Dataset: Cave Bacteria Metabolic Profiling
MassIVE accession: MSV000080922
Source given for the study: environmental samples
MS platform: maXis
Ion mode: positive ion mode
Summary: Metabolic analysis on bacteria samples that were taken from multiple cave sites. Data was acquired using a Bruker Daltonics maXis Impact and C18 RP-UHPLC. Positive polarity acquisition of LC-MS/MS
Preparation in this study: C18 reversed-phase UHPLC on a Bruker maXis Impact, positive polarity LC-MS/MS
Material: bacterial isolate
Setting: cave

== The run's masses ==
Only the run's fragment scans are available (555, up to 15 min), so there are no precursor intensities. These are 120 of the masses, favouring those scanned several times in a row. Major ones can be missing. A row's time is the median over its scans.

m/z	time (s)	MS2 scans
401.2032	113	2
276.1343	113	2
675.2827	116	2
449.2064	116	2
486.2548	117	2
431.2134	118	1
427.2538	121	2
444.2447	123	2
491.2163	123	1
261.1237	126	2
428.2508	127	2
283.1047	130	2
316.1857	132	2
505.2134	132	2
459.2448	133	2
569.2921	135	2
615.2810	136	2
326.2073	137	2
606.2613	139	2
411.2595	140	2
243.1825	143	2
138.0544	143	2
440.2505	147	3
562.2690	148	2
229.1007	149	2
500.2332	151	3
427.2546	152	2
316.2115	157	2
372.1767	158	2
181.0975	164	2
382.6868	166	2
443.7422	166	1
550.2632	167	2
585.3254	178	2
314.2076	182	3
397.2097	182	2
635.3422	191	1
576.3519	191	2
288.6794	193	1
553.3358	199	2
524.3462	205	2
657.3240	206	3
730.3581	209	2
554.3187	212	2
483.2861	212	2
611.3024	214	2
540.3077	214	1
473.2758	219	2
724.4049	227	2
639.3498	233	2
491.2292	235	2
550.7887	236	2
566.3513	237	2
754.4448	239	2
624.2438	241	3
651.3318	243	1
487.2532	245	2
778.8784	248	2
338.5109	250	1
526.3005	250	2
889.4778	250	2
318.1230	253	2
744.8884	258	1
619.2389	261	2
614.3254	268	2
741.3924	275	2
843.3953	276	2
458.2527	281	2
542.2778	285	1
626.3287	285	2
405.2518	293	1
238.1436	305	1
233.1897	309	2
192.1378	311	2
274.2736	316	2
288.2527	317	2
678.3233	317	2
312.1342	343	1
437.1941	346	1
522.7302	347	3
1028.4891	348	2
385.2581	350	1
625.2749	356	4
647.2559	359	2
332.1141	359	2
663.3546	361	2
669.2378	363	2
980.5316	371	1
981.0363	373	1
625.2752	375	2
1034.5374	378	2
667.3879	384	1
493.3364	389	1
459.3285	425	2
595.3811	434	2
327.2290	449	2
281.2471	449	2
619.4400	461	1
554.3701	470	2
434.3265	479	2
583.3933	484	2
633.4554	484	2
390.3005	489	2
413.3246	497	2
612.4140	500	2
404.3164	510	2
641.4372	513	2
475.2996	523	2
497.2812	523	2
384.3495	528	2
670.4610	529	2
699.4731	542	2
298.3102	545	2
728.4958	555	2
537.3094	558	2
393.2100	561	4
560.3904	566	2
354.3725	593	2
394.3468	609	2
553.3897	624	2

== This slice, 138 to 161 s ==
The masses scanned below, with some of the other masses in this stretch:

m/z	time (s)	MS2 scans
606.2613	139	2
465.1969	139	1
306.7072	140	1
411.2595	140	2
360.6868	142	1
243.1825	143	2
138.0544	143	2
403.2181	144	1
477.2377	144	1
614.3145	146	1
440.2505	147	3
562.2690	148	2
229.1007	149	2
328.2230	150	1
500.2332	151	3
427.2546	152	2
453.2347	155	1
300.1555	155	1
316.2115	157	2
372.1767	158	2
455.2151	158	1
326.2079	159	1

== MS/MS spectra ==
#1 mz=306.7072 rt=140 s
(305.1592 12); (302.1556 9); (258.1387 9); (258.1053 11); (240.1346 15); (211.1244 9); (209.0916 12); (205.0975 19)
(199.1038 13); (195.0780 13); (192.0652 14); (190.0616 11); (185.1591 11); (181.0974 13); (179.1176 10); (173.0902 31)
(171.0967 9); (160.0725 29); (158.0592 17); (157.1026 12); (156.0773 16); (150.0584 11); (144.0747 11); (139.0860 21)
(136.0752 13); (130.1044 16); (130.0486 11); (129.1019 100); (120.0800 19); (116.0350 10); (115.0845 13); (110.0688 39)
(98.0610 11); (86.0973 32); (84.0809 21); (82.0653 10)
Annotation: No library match. Formula: undetermined. Fragments with one fitting formula: 86.0973 C5H12N+, 84.0809 C5H10N+. Possible markers: 86.0973 (leucine or isoleucine immonium), 84.0809 (lysine or pipecolate immonium).

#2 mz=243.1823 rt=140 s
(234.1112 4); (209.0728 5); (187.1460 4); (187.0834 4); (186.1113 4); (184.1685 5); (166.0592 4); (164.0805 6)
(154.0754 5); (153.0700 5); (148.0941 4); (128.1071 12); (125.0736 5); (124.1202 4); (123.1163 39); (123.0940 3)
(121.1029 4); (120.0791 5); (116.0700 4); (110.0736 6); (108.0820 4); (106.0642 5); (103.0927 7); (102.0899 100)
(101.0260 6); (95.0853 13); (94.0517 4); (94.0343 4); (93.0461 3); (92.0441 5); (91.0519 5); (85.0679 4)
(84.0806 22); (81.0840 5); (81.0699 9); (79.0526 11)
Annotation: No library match. Candidate ion formulas, none certain: C11H23N4O2+, score 0.11. Fragments with one fitting formula: 84.0806 C5H10N+. Possible markers: 84.0806 (lysine or pipecolate immonium).

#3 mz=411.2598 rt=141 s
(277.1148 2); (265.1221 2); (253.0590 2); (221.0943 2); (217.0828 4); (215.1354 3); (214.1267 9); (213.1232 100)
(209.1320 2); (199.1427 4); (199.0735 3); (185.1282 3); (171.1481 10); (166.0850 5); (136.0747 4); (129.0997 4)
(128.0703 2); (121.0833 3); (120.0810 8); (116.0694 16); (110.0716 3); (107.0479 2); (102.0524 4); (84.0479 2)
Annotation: Assigned ions: 213.1232 C10H17N2O3+, 199.1427 C10H19N2O2+, 171.1481 C9H19N2O+, 120.0810 C8H10N+. Likely CC(C)C(N)C(=O)NC(C(=O)N1CCCC1C(=O)N1CCCC1C(=O)O)C(C)C or a close isomer (C20H34N4O5, [M+H]+). Confidence 0.74. Class: Polypeptides.

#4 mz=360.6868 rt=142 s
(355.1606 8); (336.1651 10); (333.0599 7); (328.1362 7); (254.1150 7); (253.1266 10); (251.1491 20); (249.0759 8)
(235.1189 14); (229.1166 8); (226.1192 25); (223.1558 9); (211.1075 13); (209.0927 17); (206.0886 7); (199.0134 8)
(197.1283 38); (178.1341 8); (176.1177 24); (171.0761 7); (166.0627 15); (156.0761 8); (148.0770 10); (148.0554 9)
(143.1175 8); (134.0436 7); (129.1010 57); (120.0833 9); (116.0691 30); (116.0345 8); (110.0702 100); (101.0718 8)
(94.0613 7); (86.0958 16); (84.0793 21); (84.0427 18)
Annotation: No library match. Formula: undetermined. Fragments with one fitting formula: 116.0691 C5H10NO2+, 101.0718 C4H9N2O+, 86.0958 C5H12N+, 84.0793 C5H10N+. Possible markers: 86.0958 (leucine or isoleucine immonium), 84.0793 (lysine or pipecolate immonium).

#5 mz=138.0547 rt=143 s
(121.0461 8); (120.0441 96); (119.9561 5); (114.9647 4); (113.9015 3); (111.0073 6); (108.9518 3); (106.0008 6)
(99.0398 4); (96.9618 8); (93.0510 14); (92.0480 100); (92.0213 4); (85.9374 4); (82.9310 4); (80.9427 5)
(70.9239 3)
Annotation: Best ion formula, uncertain: C7H8NO2+. May be an in-source fragment. Confidence 0.64.

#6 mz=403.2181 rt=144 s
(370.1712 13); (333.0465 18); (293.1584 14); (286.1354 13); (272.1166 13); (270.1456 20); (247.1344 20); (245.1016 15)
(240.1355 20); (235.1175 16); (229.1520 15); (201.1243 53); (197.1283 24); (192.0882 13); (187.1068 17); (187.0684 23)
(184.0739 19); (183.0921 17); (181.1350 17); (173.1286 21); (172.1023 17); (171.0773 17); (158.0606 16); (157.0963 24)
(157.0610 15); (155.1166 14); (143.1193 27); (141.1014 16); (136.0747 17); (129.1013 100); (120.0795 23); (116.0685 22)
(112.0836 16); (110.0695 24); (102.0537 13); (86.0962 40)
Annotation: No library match. Formula: undetermined. Fragments with one fitting formula: 102.0537 C4H8NO2+, 86.0962 C5H12N+.

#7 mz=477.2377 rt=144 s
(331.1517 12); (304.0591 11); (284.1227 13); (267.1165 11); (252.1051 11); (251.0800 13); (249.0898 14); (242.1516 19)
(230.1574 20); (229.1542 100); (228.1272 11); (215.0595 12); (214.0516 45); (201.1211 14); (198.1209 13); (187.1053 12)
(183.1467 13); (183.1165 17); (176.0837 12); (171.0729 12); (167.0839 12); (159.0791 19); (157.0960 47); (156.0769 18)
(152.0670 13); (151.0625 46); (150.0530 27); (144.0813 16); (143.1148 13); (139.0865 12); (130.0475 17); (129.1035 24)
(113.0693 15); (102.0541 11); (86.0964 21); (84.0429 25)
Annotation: C20H37N4O7S+; most likely C20H36N4O7S as [M+H]+. No structure assigned. Confidence 0.84. Class: Polypeptides. This scan alone may not settle the call.
Structure candidates for C20H36N4O7S [M+H]+, most likely first:
  CCC(C)C(NC(=O)C1CCCN1C(=O)C(CCS(C)=O)NC(=O)C(N)C(C)O)C(=O)O (in silico) (0.07)
  CC(C)CC(NC(=O)C1CCCN1C(=O)C(CCS(C)=O)NC(=O)C(N)C(C)O)C(=O)O (in silico) (0.03)
  none of these (0.90)

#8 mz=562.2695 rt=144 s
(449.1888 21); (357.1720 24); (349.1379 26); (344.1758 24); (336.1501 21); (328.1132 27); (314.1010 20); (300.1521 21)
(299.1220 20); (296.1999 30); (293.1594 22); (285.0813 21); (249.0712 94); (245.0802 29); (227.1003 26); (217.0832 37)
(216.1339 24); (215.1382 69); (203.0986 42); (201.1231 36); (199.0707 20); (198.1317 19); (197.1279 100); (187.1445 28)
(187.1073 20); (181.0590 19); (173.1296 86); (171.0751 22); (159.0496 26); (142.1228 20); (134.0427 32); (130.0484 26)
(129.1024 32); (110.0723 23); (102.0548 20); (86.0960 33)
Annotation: C23H40N5O11+; most likely C23H39N5O11 as [M+H]+. No structure assigned. This scan alone may not settle the call. Confidence 0.89.

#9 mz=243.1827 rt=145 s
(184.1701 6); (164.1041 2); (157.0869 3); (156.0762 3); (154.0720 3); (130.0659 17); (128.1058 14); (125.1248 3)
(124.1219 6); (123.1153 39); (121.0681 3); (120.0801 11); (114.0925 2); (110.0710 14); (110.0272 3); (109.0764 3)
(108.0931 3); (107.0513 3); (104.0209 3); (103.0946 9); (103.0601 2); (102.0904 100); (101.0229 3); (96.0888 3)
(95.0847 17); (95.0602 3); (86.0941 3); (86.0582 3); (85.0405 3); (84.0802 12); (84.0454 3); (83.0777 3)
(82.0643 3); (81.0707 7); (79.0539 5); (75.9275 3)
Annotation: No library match. Formula: undetermined. Fragments with one fitting formula: 84.0802 C5H10N+, 81.0707 C6H9+.

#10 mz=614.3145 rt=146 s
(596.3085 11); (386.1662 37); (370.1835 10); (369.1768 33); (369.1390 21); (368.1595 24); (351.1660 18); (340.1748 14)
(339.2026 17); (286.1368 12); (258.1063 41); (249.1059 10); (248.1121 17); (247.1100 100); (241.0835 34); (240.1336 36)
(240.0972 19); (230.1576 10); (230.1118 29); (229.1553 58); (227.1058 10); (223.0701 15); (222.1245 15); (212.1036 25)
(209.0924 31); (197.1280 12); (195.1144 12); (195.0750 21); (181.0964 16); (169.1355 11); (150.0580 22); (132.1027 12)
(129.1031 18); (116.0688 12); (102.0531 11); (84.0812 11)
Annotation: Fragments: 240.1336 C11H18N3O3+, 229.1553 C11H21N2O3+, 212.1036 C9H14N3O3+, 209.0924 C10H13N2O3+. C26H44N7O10+; most likely C26H43N7O10 as [M+H]+. No structure assigned. Confidence 0.79. Class: Polypeptides.

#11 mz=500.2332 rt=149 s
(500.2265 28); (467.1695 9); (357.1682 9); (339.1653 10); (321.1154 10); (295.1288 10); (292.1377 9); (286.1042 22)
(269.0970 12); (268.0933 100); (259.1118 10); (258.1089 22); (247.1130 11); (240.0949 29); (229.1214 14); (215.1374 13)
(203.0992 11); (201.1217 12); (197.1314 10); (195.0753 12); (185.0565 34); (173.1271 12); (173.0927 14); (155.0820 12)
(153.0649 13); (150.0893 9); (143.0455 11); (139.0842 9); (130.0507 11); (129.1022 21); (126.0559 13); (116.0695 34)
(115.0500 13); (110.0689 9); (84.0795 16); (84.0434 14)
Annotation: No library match. Formula: undetermined. Fragments with one fitting formula: 116.0695 C5H10NO2+, 84.0795 C5H10N+. Possible markers: 84.0795 (lysine or pipecolate immonium).

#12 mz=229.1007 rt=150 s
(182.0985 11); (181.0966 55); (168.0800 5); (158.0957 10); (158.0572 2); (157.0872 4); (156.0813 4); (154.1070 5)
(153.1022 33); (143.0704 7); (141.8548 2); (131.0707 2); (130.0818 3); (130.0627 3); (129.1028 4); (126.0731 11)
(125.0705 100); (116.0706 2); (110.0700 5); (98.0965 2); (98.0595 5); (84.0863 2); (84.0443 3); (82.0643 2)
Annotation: Peaks explained: 181.0966 C9H13N2O2+, 125.0705 C6H9N2O+. [M+H]+ of C10H16N2O2S; a weak lead is cyclo(methionylpropyl), CSCCC1NC(=O)C2CCCN2C1=O or something close to it. Confidence 0.53.

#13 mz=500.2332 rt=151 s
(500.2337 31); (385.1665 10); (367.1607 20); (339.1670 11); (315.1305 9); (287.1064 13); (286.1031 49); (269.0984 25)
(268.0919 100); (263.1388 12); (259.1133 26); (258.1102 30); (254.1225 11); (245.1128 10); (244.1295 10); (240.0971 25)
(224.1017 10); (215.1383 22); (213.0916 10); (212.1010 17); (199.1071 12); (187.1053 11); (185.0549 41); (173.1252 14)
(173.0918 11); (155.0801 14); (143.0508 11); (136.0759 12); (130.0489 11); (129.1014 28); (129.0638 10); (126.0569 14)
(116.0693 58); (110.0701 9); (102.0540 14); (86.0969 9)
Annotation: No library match. Formula: undetermined. Fragments with one fitting formula: 126.0569 C6H8NO2+, 116.0693 C5H10NO2+, 102.0540 C4H8NO2+, 86.0969 C5H12N+.

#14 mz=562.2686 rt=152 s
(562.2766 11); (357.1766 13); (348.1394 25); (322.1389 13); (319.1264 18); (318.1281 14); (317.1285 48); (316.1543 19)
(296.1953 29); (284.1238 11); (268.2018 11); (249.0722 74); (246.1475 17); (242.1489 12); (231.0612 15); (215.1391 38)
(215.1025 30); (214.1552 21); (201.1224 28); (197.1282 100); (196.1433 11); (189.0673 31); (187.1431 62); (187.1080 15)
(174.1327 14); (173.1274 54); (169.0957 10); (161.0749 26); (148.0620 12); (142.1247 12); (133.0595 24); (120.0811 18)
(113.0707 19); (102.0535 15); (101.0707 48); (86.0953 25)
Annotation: C23H40N5O11+; most likely C23H39N5O11 as [M+H]+. No structure assigned. This scan alone may not settle the call. Confidence 0.91.

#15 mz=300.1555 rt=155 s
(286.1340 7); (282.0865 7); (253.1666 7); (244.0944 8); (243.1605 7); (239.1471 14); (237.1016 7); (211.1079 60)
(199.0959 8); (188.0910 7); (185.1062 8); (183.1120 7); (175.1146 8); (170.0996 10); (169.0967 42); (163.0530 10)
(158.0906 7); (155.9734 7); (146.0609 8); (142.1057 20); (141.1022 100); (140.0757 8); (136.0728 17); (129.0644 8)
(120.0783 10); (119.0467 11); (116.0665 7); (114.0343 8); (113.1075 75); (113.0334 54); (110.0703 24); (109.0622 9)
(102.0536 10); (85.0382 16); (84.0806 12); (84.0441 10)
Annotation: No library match. Candidate ion formulas, none certain: C13H22N3O5+, score 0.35. Fragments with one fitting formula: 113.1075 C6H13N2+, 102.0536 C4H8NO2+, 85.0382 C3H5N2O+, 84.0806 C5H10N+.

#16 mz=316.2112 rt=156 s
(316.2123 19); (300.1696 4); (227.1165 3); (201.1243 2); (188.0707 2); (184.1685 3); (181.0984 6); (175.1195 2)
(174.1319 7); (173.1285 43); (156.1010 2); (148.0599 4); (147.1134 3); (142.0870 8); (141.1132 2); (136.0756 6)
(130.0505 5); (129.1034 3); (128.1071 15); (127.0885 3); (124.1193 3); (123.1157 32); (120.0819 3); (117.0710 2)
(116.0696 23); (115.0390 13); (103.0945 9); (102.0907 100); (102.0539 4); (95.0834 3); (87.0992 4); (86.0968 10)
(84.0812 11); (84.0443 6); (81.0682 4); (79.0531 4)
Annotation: Best ion formula, uncertain: C16H30NO5+. This scan alone may not settle the call. Confidence 0.71.
Structure candidates for C16H29NO5 [M+H]+, most likely first:
  COC(=O)CCC(=O)OCCN1C(C)(C)CC(O)CC1(C)C (0.27)
  C=C(CC(=O)OC)OOCCN1C(C)(C)CC(O)CC1(C)C (0.05)
  COC(=O)CCC(=O)OCCN1C(C)(C)CCC(O)C1(C)C (0.04)
  none of these (0.64)

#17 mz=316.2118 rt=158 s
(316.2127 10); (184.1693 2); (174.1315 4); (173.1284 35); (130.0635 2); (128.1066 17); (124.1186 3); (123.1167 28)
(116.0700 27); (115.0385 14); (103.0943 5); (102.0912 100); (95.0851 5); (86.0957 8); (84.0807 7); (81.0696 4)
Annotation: Assigned product ions: 128.1066 C7H14NO+, 123.1167 C9H15+, 116.0700 C5H10NO2+, 115.0385 C5H7O3+, 102.0912 C5H12NO+, 86.0957 C5H12N+. C16H30NO5+; most likely C16H29NO5 as [M+H]+. No structure assigned. Confidence 0.77.
Structure candidates for C16H29NO5 [M+H]+, most likely first:
  COC(=O)CCC(=O)OCCN1C(C)(C)CC(O)CC1(C)C (0.13)
  none of these (0.87)

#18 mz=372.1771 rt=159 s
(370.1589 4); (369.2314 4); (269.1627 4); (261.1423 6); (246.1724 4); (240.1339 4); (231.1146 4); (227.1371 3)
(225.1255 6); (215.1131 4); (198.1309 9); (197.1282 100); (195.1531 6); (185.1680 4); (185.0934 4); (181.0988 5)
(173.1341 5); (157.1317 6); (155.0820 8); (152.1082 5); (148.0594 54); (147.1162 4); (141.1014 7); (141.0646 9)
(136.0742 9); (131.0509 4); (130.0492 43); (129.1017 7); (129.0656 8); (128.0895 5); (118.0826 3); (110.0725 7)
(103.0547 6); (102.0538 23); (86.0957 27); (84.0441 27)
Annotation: Peaks explained: 197.1282 C10H17N2O2+, 148.0594 C5H10NO4+, 130.0492 C5H8NO3+, 86.0957 C5H12N+. C16H26N3O7+; most likely C16H25N3O7 as [M+H]+. No structure assigned. Confidence 0.88. Class: Polypeptides.
Structure candidates, most likely first:
  CC(C)CC(NC(=O)C1CCC(=O)N1)C(=O)NC(CCC(=O)O)C(=O)O as [M+H]+ (in silico) (0.15)
  Glu-Leu-Glu, CC(C)CC(NC(=O)C(N)CCC(=O)O)C(=O)NC(CCC(=O)O)C(=O)O as [M+H-H2O]+ (0.10)
  none of these (0.75)

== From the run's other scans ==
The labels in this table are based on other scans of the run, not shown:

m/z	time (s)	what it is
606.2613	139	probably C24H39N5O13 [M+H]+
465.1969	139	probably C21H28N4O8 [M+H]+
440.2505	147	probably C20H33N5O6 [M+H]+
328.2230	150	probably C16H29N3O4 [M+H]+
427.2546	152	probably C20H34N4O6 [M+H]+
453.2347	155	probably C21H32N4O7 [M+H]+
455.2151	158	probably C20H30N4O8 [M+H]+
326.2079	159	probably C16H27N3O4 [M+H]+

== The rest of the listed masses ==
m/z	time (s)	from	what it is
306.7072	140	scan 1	unlabelled
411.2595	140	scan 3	likely CC(C)C(N)C(=O)NC(C(=O)N1CCCC1C(=O)N1CCCC1C(=O)O)C(C)C or an isomer, C20H34N4O5 [M+H]+
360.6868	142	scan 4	unlabelled
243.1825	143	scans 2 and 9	unlabelled
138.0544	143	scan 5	tentatively C7H8NO2+
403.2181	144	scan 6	unlabelled
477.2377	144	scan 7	probably C20H36N4O7S [M+H]+
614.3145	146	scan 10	probably C26H43N7O10 [M+H]+
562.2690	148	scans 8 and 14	probably C23H39N5O11 [M+H]+
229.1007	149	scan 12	tentatively cyclo(methionylpropyl) or an isomer, C10H16N2O2S [M+H]+
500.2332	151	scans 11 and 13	unlabelled
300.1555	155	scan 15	unlabelled
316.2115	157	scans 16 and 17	probably C16H29NO5 [M+H]+
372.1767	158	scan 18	probably C16H25N3O7 [M+H]+